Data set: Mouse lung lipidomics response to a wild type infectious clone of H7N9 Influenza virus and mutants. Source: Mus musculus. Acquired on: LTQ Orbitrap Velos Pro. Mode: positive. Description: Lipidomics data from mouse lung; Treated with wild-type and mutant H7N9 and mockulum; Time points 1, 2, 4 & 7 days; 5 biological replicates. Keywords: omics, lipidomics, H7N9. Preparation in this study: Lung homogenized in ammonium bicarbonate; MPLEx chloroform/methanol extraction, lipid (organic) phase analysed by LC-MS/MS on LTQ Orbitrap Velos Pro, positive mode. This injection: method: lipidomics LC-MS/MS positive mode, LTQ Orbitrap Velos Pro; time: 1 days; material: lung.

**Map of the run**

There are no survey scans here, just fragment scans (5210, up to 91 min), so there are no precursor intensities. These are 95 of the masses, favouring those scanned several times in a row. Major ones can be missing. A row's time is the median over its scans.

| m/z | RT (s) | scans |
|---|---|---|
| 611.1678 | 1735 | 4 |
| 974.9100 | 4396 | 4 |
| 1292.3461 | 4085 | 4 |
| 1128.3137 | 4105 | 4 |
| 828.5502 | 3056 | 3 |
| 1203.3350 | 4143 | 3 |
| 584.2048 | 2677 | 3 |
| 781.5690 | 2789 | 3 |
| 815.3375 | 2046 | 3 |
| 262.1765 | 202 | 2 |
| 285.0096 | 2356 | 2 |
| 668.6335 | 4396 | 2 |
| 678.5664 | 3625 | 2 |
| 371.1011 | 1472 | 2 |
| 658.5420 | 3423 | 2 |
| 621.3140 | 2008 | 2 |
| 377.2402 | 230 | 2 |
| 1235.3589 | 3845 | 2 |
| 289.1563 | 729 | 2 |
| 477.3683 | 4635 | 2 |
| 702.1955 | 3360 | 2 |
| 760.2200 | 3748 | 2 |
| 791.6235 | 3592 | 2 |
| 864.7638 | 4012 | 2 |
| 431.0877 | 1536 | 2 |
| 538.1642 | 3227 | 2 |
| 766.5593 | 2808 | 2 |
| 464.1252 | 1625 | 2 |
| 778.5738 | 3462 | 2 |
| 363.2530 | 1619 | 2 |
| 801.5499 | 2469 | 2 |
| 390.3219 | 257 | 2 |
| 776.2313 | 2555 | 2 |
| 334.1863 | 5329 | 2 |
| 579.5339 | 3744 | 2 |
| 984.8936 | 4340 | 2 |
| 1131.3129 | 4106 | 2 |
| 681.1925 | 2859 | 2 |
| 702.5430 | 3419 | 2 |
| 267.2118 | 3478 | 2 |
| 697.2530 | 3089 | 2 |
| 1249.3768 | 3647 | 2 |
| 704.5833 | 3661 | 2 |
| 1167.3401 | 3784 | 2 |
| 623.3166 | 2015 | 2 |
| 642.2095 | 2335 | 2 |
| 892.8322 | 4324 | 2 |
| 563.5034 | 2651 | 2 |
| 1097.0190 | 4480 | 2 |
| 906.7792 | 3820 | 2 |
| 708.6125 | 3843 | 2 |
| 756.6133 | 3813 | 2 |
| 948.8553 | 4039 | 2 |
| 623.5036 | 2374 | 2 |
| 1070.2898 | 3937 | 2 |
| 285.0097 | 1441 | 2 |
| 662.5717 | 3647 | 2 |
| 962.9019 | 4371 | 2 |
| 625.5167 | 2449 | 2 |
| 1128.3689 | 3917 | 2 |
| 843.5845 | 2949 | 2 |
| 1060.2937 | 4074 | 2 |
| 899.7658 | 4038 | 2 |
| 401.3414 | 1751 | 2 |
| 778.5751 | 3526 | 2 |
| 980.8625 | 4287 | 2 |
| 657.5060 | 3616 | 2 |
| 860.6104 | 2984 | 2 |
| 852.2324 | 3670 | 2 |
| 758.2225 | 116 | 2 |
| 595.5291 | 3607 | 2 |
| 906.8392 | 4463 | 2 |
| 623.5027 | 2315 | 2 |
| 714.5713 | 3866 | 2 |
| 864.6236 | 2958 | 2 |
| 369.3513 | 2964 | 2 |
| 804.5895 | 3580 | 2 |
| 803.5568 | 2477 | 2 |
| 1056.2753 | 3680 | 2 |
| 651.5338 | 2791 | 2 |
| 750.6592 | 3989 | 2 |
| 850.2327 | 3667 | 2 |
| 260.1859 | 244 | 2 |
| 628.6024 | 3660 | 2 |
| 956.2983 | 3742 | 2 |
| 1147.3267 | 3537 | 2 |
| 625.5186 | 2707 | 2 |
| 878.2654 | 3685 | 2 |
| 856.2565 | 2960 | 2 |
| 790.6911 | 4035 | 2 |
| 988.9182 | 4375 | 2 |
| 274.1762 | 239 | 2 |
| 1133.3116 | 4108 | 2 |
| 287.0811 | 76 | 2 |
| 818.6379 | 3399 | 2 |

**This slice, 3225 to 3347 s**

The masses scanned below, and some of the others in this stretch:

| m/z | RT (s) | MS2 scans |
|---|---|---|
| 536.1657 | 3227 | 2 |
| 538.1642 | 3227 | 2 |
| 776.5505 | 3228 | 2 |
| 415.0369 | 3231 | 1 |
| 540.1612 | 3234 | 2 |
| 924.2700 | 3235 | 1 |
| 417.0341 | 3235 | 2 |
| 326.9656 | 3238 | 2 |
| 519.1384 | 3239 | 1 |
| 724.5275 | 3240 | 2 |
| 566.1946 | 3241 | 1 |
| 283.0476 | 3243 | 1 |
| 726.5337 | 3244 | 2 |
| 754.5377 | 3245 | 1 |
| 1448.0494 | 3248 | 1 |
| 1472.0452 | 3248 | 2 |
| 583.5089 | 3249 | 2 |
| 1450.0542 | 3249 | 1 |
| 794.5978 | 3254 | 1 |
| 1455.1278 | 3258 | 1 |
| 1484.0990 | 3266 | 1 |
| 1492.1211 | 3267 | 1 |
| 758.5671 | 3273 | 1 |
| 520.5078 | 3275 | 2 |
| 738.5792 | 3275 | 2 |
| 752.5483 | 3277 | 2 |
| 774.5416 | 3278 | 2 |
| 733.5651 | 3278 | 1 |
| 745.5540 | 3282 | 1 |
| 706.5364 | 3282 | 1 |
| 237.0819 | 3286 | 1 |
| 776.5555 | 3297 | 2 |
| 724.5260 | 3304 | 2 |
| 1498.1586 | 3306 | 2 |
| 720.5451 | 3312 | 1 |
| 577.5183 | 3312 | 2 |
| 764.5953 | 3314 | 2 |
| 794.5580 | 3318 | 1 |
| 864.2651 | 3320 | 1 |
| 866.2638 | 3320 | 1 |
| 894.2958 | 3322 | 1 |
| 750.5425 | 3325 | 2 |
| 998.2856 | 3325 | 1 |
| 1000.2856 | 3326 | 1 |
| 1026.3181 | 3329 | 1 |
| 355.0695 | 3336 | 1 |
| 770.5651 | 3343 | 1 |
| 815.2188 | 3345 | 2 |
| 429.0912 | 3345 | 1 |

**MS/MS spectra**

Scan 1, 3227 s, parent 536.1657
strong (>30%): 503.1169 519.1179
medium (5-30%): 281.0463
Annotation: Reads as siloxane background ion. This scan alone may not settle the call.

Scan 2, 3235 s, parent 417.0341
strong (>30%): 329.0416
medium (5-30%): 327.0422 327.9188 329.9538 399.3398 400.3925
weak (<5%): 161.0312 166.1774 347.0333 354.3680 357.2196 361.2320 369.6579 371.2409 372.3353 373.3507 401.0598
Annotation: Best ion formula, uncertain: C23H14O4PS+. This scan alone may not settle the call.

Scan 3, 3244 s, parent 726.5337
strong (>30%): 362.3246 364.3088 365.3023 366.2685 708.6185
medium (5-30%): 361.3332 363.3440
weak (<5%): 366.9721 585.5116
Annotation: Ion formula C41H75NO7P+; adduct and structure open. The selected precursor is its M+2 isotope peak.

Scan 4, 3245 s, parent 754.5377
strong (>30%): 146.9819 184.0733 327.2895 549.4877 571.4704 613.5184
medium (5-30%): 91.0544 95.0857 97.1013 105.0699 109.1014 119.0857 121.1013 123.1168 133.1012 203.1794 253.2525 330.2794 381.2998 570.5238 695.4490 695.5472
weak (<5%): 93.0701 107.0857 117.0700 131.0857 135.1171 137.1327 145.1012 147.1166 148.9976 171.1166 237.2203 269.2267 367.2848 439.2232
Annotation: Ion formula C42H77NO8P+; adduct and structure open. Class: Glycerophospholipids.
Peaks: 91.0544 = C7H7+ | 93.0701 = C7H9+ | 95.0857 = C7H11+ | 97.1013 = C7H13+ | 105.0699 = C8H9+ | 107.0857 = C8H11+ | 109.1014 = C8H13+ | 119.0857 = C9H11+ | 121.1013 = C9H13+ | 123.1168 = C9H15+ | 131.0857 = C10H11+ | 133.1012 = C10H13+ | 137.1327 = C10H17+ | 184.0733 = C5H15NO4P+ | 203.1794 = C15H23+ | 253.2525 = C17H33O+ | 269.2267 = C20H29+ | 327.2895 = C20H39O3+ | 330.2794 = C22H36NO+ | 381.2998 = C23H41O4+ | 439.2232 = C23H36O6P+ | 549.4877 = C35H65O4+ | 570.5238 = C38H68NO2+ (loss of C4H9O6P) | 571.4704 = C37H63O4+ (loss of C5H14NO4P) | 613.5184 = C40H69O4+ (loss of C2H8NO4P)

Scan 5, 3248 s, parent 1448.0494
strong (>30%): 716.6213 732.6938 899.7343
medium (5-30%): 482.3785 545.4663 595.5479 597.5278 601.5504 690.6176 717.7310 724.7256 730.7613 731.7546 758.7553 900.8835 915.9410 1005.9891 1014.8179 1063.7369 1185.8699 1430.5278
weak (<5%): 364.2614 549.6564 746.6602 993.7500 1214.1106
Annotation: Best ion formula, uncertain: C82H149N2O14P2+. This ion alone may not settle the call. Some main peaks are unassigned, so the spectrum may be mixed.

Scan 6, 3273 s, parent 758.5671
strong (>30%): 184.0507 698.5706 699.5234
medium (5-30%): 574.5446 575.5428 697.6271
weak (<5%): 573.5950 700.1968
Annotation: Best ion formula, uncertain: C42H81NO8P+. This scan alone may not settle the call.
Peaks: 699.5234 = C39H74NO7P+•

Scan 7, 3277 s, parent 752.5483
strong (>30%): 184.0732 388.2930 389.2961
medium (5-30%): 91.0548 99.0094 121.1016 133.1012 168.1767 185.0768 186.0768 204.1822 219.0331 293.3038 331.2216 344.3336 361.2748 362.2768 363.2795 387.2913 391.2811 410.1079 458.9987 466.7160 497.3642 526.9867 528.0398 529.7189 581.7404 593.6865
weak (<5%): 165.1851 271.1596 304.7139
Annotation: Low-mass fragments fit 133.1012 C10H13+, 121.1016 C9H13+, 91.0548 C7H7+.

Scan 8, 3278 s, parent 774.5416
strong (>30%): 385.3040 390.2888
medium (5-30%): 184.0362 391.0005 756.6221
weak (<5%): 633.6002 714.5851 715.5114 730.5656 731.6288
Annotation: Ion formula C45H77NO7P+; adduct and structure open. This scan alone may not settle the call.
Peaks: 184.0362 = C4H11NO5P+

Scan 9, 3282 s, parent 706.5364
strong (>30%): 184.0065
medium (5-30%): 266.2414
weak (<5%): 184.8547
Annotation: Best ion formula, uncertain: C38H77NO8P+. This scan alone may not settle the call.

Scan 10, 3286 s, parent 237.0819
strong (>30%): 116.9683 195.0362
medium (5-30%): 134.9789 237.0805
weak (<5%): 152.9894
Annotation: Reads as inorganic or metal-containing ion.

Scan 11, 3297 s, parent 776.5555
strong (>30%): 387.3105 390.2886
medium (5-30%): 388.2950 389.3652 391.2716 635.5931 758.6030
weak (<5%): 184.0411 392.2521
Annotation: Ion formula C45H79NO7P+; adduct and structure open. Class: Glycerophospholipids. This scan alone may not settle the call.

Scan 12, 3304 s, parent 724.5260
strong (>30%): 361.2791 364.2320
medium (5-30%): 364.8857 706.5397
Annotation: Best ion formula, uncertain: C41H75NO7P+. Class: Glycerophospholipids.

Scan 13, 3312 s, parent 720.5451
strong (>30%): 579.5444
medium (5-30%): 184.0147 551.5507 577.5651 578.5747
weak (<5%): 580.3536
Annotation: Best ion formula, uncertain: C39H77NO8P+. The selected precursor is its M+2 isotope peak.

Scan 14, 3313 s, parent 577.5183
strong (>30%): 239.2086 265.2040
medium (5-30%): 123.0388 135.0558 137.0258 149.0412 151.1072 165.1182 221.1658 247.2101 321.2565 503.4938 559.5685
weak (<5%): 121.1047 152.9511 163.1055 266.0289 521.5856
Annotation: Ion formula C37H69O4+; adduct and structure open. This scan alone may not settle the call.

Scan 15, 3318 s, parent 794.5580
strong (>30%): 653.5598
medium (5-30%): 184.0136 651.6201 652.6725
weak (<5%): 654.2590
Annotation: Best ion formula, uncertain: C45H79NO8P+. The selected precursor is its M+2 isotope peak.

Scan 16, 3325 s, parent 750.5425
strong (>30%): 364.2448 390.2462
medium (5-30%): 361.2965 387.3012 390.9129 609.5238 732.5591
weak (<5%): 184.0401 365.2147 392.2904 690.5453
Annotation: Best ion formula, uncertain: C43H77NO7P+. Class: Glycerophospholipids. This scan alone may not settle the call.
Peaks: 387.3012 = C22H44O3P+ | 609.5238 = C41H69O3+ (loss of C2H8NO4P)

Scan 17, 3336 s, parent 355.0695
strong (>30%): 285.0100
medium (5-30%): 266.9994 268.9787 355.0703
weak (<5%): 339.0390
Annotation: Reads as siloxane background ion.

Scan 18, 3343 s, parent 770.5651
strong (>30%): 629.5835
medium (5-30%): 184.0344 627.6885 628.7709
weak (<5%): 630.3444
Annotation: Tentatively the lipid PC 33:0 (C41H82NO8P, [M+Na]+).
Peaks: 629.5835 = C40H78NaO3+ (loss of CH4NO5P)

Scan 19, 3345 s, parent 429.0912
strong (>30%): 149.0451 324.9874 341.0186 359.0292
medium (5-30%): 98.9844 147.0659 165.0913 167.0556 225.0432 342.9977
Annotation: Reads as siloxane background ion.

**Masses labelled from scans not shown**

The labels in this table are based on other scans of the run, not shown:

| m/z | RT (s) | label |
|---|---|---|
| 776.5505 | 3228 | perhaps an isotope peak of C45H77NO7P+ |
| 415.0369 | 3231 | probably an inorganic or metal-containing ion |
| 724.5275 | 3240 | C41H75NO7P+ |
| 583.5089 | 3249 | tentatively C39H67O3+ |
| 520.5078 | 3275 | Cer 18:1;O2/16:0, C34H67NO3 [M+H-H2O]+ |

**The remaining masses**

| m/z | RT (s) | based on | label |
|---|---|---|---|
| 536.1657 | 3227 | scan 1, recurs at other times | probably a siloxane background ion (perhaps background, or a peak's tail) |
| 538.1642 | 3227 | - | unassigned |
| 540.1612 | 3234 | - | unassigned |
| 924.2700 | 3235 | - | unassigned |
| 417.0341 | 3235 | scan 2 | tentatively C23H14O4PS+ |
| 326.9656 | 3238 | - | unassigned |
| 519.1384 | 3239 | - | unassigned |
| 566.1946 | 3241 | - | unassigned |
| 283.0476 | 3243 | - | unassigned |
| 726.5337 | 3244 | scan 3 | perhaps an isotope peak of C41H75NO7P+ |
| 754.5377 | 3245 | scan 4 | C42H77NO8P+ |
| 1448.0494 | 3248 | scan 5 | tentatively C82H149N2O14P2+ (the spectrum may be mixed) |
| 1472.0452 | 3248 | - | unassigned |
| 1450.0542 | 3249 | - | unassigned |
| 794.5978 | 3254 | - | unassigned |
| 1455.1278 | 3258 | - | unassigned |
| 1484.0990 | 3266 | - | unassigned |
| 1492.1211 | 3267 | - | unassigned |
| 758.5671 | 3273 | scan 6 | tentatively C42H81NO8P+ |
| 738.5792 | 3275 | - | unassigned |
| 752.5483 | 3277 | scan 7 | unassigned |
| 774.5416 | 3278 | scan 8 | probably C45H77NO7P+ |
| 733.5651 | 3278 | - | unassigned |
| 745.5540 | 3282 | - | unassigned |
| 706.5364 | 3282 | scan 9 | tentatively C38H77NO8P+ |
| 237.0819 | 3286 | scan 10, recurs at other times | probably an inorganic or metal-containing ion (perhaps background, or a peak's tail) |
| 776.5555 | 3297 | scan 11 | probably C45H79NO7P+ |
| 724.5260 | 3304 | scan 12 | tentatively C41H75NO7P+ |
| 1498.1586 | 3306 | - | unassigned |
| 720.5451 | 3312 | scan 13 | perhaps an isotope peak of C39H77NO8P+ |
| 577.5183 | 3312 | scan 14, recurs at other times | probably C37H69O4+ (perhaps background, or a peak's tail) |
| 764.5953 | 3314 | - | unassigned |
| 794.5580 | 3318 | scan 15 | perhaps an isotope peak of C45H79NO8P+ |
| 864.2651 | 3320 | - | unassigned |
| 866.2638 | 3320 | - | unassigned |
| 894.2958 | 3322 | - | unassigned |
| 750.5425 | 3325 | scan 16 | tentatively C43H77NO7P+ |
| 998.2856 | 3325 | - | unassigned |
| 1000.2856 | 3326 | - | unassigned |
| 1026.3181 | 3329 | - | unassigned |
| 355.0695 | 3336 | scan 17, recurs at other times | probably a siloxane background ion (perhaps background, or a peak's tail) |
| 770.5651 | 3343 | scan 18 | tentatively PC 33:0, C41H82NO8P [M+Na]+ |
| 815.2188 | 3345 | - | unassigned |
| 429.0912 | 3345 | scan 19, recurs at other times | probably a siloxane background ion (perhaps background, or a peak's tail) |